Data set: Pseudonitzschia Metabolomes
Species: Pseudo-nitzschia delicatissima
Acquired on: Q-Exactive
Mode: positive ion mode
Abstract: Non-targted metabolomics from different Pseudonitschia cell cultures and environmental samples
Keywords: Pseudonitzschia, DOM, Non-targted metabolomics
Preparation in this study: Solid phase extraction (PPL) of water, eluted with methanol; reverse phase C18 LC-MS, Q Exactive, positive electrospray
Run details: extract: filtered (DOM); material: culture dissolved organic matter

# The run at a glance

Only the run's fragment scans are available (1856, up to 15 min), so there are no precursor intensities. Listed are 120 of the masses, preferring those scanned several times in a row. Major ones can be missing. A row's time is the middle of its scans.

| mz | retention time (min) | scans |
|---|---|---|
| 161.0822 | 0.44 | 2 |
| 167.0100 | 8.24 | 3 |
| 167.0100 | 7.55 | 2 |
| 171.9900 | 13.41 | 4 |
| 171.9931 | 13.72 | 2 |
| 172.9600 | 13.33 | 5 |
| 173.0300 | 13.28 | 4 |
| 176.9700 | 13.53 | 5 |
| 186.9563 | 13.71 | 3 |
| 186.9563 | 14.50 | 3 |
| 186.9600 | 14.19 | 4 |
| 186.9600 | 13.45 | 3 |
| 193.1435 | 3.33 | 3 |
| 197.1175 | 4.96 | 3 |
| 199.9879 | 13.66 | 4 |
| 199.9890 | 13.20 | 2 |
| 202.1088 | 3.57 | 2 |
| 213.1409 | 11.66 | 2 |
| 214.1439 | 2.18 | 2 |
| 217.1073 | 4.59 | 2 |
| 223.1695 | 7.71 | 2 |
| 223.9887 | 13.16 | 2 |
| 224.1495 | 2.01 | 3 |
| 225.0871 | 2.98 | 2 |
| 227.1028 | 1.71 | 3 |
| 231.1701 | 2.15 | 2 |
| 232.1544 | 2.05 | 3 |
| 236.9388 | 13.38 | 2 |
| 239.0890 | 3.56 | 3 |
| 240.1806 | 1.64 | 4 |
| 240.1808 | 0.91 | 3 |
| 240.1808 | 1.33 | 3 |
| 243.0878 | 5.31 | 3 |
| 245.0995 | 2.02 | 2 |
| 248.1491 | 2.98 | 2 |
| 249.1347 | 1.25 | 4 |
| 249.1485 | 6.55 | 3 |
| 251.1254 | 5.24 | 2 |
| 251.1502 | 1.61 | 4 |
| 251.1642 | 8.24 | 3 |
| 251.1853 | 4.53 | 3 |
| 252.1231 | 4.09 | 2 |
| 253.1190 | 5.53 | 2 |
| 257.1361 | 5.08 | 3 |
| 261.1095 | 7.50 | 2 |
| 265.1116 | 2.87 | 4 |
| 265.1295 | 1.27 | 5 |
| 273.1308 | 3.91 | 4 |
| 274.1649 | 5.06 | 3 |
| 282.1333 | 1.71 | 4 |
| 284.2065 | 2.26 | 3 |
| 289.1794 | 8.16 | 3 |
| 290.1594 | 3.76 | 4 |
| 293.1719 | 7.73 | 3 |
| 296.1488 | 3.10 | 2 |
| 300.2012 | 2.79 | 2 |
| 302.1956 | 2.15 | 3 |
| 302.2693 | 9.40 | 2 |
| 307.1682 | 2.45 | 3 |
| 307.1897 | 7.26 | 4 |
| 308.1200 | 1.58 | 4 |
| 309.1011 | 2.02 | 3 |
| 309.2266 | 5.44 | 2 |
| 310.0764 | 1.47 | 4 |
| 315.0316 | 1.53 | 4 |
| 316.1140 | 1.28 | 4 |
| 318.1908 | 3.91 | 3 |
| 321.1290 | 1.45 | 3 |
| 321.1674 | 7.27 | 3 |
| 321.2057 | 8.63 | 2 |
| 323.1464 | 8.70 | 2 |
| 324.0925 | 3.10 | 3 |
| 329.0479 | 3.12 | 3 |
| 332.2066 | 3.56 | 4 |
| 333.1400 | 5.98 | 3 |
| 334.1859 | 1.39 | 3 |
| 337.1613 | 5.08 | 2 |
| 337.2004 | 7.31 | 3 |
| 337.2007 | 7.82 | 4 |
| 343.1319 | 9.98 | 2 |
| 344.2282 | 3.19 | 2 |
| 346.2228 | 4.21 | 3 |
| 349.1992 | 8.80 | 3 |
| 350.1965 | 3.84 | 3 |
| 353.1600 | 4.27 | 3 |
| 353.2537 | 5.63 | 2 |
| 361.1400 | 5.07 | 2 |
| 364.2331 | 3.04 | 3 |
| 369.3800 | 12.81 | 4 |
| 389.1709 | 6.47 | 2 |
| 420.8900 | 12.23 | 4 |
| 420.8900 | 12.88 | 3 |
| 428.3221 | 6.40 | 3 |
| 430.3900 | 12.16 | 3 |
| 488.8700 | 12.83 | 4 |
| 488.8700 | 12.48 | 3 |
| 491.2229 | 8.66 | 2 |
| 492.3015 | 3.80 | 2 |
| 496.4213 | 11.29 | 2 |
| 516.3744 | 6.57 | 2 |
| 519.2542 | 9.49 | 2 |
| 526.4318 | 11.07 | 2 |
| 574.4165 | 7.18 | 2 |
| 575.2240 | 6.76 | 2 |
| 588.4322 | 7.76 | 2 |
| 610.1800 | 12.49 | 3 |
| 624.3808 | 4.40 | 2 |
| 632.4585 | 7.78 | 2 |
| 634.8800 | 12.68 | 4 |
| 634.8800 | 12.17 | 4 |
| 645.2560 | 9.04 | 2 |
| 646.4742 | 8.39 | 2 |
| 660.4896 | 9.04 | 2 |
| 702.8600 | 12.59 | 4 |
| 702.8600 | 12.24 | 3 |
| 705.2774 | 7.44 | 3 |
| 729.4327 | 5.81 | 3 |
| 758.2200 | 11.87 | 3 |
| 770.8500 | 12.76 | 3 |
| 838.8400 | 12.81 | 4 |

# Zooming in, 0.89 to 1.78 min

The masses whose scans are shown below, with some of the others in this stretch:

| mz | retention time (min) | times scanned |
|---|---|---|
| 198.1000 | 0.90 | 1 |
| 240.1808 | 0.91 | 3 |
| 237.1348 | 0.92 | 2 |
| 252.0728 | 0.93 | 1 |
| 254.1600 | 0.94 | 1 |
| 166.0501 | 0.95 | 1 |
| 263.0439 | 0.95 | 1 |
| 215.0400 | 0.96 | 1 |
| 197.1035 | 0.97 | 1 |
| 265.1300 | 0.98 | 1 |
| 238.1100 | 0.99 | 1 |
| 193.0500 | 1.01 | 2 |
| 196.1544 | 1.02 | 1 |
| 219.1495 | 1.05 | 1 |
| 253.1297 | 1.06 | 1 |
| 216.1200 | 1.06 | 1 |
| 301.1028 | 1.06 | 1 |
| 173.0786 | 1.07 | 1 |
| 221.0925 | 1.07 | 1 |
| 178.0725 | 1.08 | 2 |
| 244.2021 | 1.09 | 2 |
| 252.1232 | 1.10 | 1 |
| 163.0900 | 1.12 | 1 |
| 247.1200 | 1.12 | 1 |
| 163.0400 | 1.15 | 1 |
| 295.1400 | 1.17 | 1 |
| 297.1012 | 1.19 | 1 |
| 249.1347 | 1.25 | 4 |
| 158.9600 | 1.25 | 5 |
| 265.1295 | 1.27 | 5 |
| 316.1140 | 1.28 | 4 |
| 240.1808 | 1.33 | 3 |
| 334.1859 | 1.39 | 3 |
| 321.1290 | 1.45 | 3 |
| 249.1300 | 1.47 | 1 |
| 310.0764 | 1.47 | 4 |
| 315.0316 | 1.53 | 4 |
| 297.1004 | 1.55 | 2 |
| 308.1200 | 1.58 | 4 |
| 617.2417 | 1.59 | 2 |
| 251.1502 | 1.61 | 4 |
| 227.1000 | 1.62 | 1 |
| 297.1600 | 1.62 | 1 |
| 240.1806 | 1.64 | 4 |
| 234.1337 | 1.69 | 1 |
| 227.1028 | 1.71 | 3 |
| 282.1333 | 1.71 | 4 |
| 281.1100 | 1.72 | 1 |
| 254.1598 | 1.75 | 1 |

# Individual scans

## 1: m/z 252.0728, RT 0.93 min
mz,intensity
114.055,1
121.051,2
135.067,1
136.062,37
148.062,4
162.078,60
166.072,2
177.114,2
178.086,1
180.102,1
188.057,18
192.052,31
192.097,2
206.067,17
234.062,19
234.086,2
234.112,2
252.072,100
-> [M+H]+ of C9H9N5O4, probably 2-(9H-purin-6-ylamino)butanedioic acid, O=C(O)CC(Nc1ncnc2[nH]cnc12)C(=O)O. Estimated probability 0.71.
Structure candidates for C9H9N5O4 [M+H]+, most likely first: 0.71 2-(9H-purin-6-ylamino)butanedioic acid, O=C(O)CC(Nc1ncnc2[nH]cnc12)C(=O)O | 0.29 something else
Assigned peaks: 252.072: precursor | 234.062: C9H8N5O3+ (loss of H2O) | 206.067: C8H8N5O2+ (loss of CH2O2) | 192.052: C7H6N5O2+ (*C(Nc1ncnc2[nH]cnc12)C(=O)O) | 188.057: C8H6N5O+ (loss of CH2O2 + H2O) | 162.078: C7H8N5+ (loss of C2H2O4) | 148.062: C6H6N5+ (loss of C3H4O4) | 136.062: C5H6N5+ protonated adenine

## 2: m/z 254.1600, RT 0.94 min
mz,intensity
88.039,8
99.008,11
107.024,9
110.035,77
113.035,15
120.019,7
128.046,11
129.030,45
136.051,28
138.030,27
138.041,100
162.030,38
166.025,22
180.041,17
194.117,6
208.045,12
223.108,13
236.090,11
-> Ion formula probably C10H24NO6+. The call may need more than this one scan.

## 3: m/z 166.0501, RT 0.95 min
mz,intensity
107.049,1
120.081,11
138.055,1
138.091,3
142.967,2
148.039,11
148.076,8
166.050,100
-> Ion formula probably C8H8NO3+.

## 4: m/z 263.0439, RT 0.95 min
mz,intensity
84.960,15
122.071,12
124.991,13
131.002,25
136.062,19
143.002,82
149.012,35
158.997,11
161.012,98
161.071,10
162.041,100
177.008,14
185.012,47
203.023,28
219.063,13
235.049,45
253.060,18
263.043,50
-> Reads as metal adduct ion. Estimated probability 0.86.

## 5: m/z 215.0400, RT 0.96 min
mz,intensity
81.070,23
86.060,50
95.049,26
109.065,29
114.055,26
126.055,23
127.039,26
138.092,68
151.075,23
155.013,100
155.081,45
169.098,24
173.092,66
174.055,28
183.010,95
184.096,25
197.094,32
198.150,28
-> No confident formula. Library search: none.

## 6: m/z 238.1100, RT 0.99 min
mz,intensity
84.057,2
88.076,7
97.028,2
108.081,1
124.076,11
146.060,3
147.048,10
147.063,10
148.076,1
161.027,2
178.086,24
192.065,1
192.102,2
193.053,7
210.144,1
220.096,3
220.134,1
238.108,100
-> Ion C12H16NO4+, likely [M+H]+ of C12H15NO4; structure open. Estimated probability 0.71.
Assigned peaks: 238.108: precursor | 220.096: C12H14NO3+ (loss of H2O) | 192.102: C11H14NO2+ (loss of CH2O2) | 178.086: C10H12NO2+ (loss of C2H4O2) | 148.076: C9H10NO+ (loss of C3H6O3) | 146.060: C9H8NO+ (loss of C3H8O3) | 124.076: C7H10NO+ (loss of C5H6O3) | 97.028: C5H5O2+ (loss of C7H11NO2) | 88.076: C4H10NO+ (loss of C8H6O3)

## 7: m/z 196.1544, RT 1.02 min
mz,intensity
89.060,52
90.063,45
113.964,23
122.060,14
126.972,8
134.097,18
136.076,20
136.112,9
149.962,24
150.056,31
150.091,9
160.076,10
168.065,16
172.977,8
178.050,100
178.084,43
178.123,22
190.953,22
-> Ion formula probably C8H22NO4+. The call may need more than this one scan.

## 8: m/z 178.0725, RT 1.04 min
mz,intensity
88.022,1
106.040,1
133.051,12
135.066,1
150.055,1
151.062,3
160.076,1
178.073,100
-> Ion C7H8N5O+, likely [M+H]+ of C7H7N5O; structure open. Estimated probability 0.92.
Structure candidates for C7H7N5O [M+H]+, most likely first: 0.10 2-Amino-4-hydroxypteridine, Cc1cnc2[nH]c(=N)nc(O)c2n1 | 0.05 2-(methylamino)-1H-pteridin-4-one, CNc1nc(=O)c2nccnc2[nH]1 | 0.85 something else
Assigned peaks: 178.073: precursor | 151.062: C6H7N4O+ (loss of HCN) | 135.066: C6H7N4+ (loss of HNCO) | 133.051: C6H5N4+ (loss of CH3NO) | 106.040: C5H4N3+ (loss of C2H4N2O)

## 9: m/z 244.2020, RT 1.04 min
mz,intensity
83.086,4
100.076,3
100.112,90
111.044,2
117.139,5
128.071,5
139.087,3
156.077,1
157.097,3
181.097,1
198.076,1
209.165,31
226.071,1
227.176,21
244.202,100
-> [M+H]+ of C12H25N3O2; best candidate, uncertain: N'-(6-aminohexyl)hexanediamide, NCCCCCCNC(=O)CCCCC(N)=O. Estimated probability 0.52.
Structure candidates for C12H25N3O2 [M+H]+, most likely first: 0.52 N'-(6-aminohexyl)hexanediamide, NCCCCCCNC(=O)CCCCC(N)=O | 0.48 something else
Assigned peaks: 244.202: precursor | 227.176: C12H23N2O2+ (loss of NH3) | 209.165: C12H21N2O+ (loss of H2O + NH3) | 128.071: C6H10NO2+ (loss of C6H16N2) | 117.139: C6H17N2+ (loss of C6H9NO2) | 100.112: C6H14N+ (loss of C6H12N2O2) | 83.086: C6H11+ (loss of C6H15N3O2)

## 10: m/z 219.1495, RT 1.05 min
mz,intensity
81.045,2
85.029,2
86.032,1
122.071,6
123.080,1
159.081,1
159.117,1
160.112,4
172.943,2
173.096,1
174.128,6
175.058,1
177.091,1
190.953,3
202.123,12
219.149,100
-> Ion formula C13H19N2O+; adduct and structure open. Estimated probability 0.96.
Assigned peaks: 219.149: precursor | 202.123: C13H16NO+ (loss of NH3) | 174.128: C12H16N+ (loss of CH3NO) | 173.096: C12H13O+ (loss of CH6N2) | 160.112: C11H14N+ (loss of C2H5NO) | 159.117: C12H15+ (loss of CH4N2O) | 159.081: C11H11O+ (loss of C2H8N2) | 81.045: C4H5N2+ (loss of C9H14O)

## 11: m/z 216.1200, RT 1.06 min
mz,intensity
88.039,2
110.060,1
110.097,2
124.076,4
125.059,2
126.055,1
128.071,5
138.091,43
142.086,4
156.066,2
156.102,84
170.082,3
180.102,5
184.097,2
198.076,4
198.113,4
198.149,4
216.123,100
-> No confident formula. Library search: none.

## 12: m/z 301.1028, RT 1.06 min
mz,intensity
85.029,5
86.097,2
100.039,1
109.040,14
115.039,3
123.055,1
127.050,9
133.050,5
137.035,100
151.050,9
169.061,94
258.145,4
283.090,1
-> Ion formula probably C12H17N2O7+. Estimated probability 0.64.
Assigned peaks: 169.061: C7H9N2O3+ (loss of C5H8O4) | 151.050: C7H7N2O2+ (loss of C5H10O5) | 137.035: C6H5N2O2+ (loss of C6H12O5) | 133.050: C5H9O4+ (loss of C7H8N2O3) | 127.050: C5H7N2O2+ (loss of C7H10O5) | 109.040: C5H5N2O+ (loss of C7H12O6) | 85.029: C4H5O2+

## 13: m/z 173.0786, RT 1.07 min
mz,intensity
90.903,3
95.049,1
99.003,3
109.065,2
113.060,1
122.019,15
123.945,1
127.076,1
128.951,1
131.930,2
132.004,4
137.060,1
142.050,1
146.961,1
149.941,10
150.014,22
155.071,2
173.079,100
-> Ion formula probably C6H14NaO4+. This scan alone may not settle the call.

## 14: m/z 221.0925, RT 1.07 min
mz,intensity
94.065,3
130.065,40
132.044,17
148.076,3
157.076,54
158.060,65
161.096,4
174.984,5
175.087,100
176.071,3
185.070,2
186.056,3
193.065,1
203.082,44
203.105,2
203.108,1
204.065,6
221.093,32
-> Ion formula C11H13N2O3+; adduct and structure open. Estimated probability 1.00. Class: Indoles and derivatives. Possibly formed in the source.
Assigned peaks: 221.093: precursor | 204.065: C11H10NO3+ (loss of NH3) | 203.082: C11H11N2O2+ (loss of H2O) | 175.087: C10H11N2O+ (loss of CH2O2) | 158.060: C10H8NO+ (loss of CH5NO2) | 157.076: C10H9N2+ (loss of CH2O2 + H2O) | 132.044: C8H6NO+ (loss of C3H7NO2) | 130.065: C9H8N+ (loss of C2H5NO3)

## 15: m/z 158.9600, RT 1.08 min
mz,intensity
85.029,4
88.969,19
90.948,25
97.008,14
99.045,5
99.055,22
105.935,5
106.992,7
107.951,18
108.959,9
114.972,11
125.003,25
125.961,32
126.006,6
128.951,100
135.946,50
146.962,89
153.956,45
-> Reads as inorganic or metal-containing ion. Estimated probability 0.80.

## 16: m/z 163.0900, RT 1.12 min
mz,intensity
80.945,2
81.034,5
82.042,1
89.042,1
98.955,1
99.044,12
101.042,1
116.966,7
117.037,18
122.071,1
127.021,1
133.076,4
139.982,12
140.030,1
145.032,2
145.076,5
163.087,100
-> No confident formula. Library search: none.

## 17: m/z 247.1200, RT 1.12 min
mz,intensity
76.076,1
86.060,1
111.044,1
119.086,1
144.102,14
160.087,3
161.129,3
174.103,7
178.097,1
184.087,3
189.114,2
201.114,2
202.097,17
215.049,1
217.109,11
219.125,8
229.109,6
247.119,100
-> Ion C12H15N4O2+, likely [M+H]+ of C12H14N4O2; structure open. Estimated probability 0.82.
Assigned peaks: 247.119: precursor | 229.109: C12H13N4O+ (loss of H2O) | 219.125: C11H15N4O+ (loss of CO) | 217.109: C11H13N4O+ (loss of CH2O) | 202.097: C11H12N3O+ (loss of CH3NO) | 201.114: C11H13N4+ (loss of CH2O2) | 189.114: C10H13N4+ (loss of C2H2O2) | 184.087: C11H10N3+ (loss of CH5NO2) | 178.097: C9H12N3O+ (loss of C3H3NO) | 174.103: C10H12N3+ (loss of C2H3NO2) | 160.087: C9H10N3+ (loss of C3H5NO2) | 119.086: C9H11+ (loss of C3H4N4O2) | 111.044: C6H7O2+ (loss of C6H8N4) | 86.060: C4H8NO+ (loss of C8H7N3O) | 76.076: C3H10NO+ (loss of C9H5N3O)

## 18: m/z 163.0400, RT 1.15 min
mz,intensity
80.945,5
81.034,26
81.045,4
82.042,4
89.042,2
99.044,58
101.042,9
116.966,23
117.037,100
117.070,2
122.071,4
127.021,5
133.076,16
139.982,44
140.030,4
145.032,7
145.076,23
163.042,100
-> Ion C6H11O3S+, likely [M+H]+ of C6H10O3S; structure open. Estimated probability 0.83.
Assigned peaks: 163.042: precursor | 145.032: C6H9O2S+ (loss of H2O) | 127.021: C6H7OS+ (loss of 2 H2O) | 117.037: C5H9OS+ (loss of CH2O2) | 101.042: C5H9S+ (loss of CH2O3) | 99.044: C5H7O2+ (loss of CH4OS) | 81.034: C5H5O+

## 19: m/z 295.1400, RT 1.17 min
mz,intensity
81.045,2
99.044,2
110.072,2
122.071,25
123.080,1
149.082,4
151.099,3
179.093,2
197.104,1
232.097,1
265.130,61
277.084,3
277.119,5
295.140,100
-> Ion formula probably C13H19N4O4+. Estimated probability 0.53.
Assigned peaks: 295.140: precursor | 265.130: C12H17N4O3+ (loss of CH2O) | 151.099: C7H11N4+ (loss of C6H8O4) | 149.082: C7H9N4+ (loss of C6H10O4) | 122.071: C6H8N3+ (loss of C7H11NO4)

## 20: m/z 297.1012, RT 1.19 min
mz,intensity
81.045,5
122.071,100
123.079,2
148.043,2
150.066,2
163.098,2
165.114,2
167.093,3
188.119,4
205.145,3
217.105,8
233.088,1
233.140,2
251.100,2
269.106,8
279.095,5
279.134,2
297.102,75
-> Ion formula C12H17N4O3S+; adduct and structure open. Estimated probability 0.98.
Assigned peaks: 297.102: precursor | 269.106: C11H17N4O2S+ (loss of CO) | 122.071: C6H8N3+ (loss of C6H9NO3S) | 81.045: C4H5N2+

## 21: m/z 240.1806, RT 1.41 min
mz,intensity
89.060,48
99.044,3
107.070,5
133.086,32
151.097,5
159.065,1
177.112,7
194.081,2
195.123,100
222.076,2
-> [M+NH4]+ of C10H22O5, probably 3,6,9,12-Tetraoxatetradecan-1-ol, CCOCCOCCOCCOCCO. Estimated probability 0.73. Class: Organooxygen compounds.
Structure candidates for C10H22O5 [M+NH4]+, most likely first: 0.73 3,6,9,12-Tetraoxatetradecan-1-ol, CCOCCOCCOCCOCCO | 0.27 something else
Assigned peaks: 195.123: C8H19O5+ (loss of C2H7N) | 177.112: C8H17O4+ | 151.097: C6H15O4+ (*OCCOCCOCCO) | 107.070: C4H11O3+ (*OCCOCCO) | 89.060: C4H9O2+

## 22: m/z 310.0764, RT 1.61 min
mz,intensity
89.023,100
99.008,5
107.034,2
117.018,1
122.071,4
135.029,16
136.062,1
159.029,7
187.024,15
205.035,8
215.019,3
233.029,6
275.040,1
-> Ion formula probably C10H16NO10+. Estimated probability 0.61.
Assigned peaks: 233.029: C8H9O8+ (loss of C2H7NO2) | 205.035: C7H9O7+ (loss of C3H7NO3) | 187.024: C7H7O6+ (loss of C3H9NO4) | 159.029: C6H7O5+ (loss of C4H9NO5) | 135.029: C4H7O5+ (loss of C6H9NO5) | 99.008: C4H3O3+ | 89.023: C3H5O3+

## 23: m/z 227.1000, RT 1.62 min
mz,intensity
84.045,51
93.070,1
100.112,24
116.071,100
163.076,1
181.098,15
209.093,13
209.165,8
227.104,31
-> Ion C10H15N2O4+, likely [M+H]+ of C10H14N2O4; structure open. Estimated probability 0.79.
Assigned peaks: 227.104: precursor | 209.093: C10H13N2O3+ (loss of H2O) | 181.098: C9H13N2O2+ (loss of CH2O2) | 116.071: C5H10NO2+ (loss of C5H5NO2) | 84.045: C4H6NO+ (loss of C6H9NO3)

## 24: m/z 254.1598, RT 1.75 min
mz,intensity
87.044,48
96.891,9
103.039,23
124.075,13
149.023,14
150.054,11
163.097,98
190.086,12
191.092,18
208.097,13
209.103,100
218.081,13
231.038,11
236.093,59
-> Ion C10H24NO6+, likely [M+NH4]+ of C10H20O6; structure open. Estimated probability 0.90.
Structure candidates for C10H20O6 [M+NH4]+, most likely first: 0.22 ethyl 2-[2-[2-(2-hydroxyethoxy)ethoxy]ethoxy]acetate, CCOC(=O)COCCOCCOCCO | 0.78 something else
Assigned peaks: 209.103: C8H17O6+ (loss of C2H7N) | 191.092: C8H15O5+ | 163.097: C7H15O4+ (loss of C3H9NO2) | 103.039: C4H7O3+ | 87.044: C4H7O2+

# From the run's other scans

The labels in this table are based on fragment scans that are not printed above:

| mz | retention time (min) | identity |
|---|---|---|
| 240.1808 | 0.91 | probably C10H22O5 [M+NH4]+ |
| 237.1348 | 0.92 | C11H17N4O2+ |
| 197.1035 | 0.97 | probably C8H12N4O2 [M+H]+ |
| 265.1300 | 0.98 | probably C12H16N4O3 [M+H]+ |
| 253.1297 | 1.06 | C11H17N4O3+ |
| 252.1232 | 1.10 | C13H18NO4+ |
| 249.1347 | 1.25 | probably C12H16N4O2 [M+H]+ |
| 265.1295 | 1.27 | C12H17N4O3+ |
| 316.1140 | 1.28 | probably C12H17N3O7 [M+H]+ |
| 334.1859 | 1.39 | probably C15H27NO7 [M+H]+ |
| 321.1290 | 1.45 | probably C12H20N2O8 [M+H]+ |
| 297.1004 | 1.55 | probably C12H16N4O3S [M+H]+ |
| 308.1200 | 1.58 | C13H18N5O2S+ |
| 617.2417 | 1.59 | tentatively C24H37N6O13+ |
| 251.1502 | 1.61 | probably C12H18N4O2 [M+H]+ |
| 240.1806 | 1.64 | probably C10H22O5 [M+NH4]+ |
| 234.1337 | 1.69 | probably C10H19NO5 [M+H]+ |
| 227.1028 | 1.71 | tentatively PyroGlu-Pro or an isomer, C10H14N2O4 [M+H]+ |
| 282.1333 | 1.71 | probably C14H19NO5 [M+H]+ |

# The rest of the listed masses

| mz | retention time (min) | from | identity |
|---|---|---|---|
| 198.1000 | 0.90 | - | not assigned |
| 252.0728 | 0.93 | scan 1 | likely 2-(9H-purin-6-ylamino)butanedioic acid, C9H9N5O4 [M+H]+ |
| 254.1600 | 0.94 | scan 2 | tentatively C10H24NO6+ |
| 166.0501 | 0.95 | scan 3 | tentatively C8H8NO3+ |
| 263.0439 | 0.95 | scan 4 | probably a metal adduct ion |
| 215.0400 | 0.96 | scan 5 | not assigned |
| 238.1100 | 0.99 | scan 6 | probably C12H15NO4 [M+H]+ |
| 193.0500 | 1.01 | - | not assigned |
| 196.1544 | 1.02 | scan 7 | tentatively C8H22NO4+ |
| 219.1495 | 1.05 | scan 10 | C13H19N2O+ |
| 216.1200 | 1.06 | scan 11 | not assigned |
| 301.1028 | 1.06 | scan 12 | tentatively C12H17N2O7+ |
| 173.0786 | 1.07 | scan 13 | tentatively C6H14NaO4+ |
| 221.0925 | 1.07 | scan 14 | C11H13N2O3+ |
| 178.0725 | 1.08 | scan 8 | probably C7H7N5O [M+H]+ |
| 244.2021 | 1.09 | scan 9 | tentatively N'-(6-aminohexyl)hexanediamide, C12H25N3O2 [M+H]+, usually a lab contaminant |
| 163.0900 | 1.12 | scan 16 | not assigned |
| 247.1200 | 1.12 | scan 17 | probably C12H14N4O2 [M+H]+ |
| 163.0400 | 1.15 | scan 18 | probably C6H10O3S [M+H]+ |
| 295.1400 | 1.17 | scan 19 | tentatively C13H19N4O4+ |
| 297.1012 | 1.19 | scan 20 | C12H17N4O3S+ |
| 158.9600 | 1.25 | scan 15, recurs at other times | probably an inorganic or metal-containing ion (perhaps background, or a peak's tail) |
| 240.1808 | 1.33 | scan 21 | likely 3,6,9,12-Tetraoxatetradecan-1-ol, C10H22O5 [M+NH4]+, usually a lab contaminant |
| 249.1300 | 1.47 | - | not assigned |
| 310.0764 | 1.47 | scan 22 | tentatively C10H16NO10+ |
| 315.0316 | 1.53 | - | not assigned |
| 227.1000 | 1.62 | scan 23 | probably C10H14N2O4 [M+H]+ |
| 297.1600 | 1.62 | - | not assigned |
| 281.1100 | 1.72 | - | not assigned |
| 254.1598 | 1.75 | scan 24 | probably C10H20O6 [M+NH4]+ |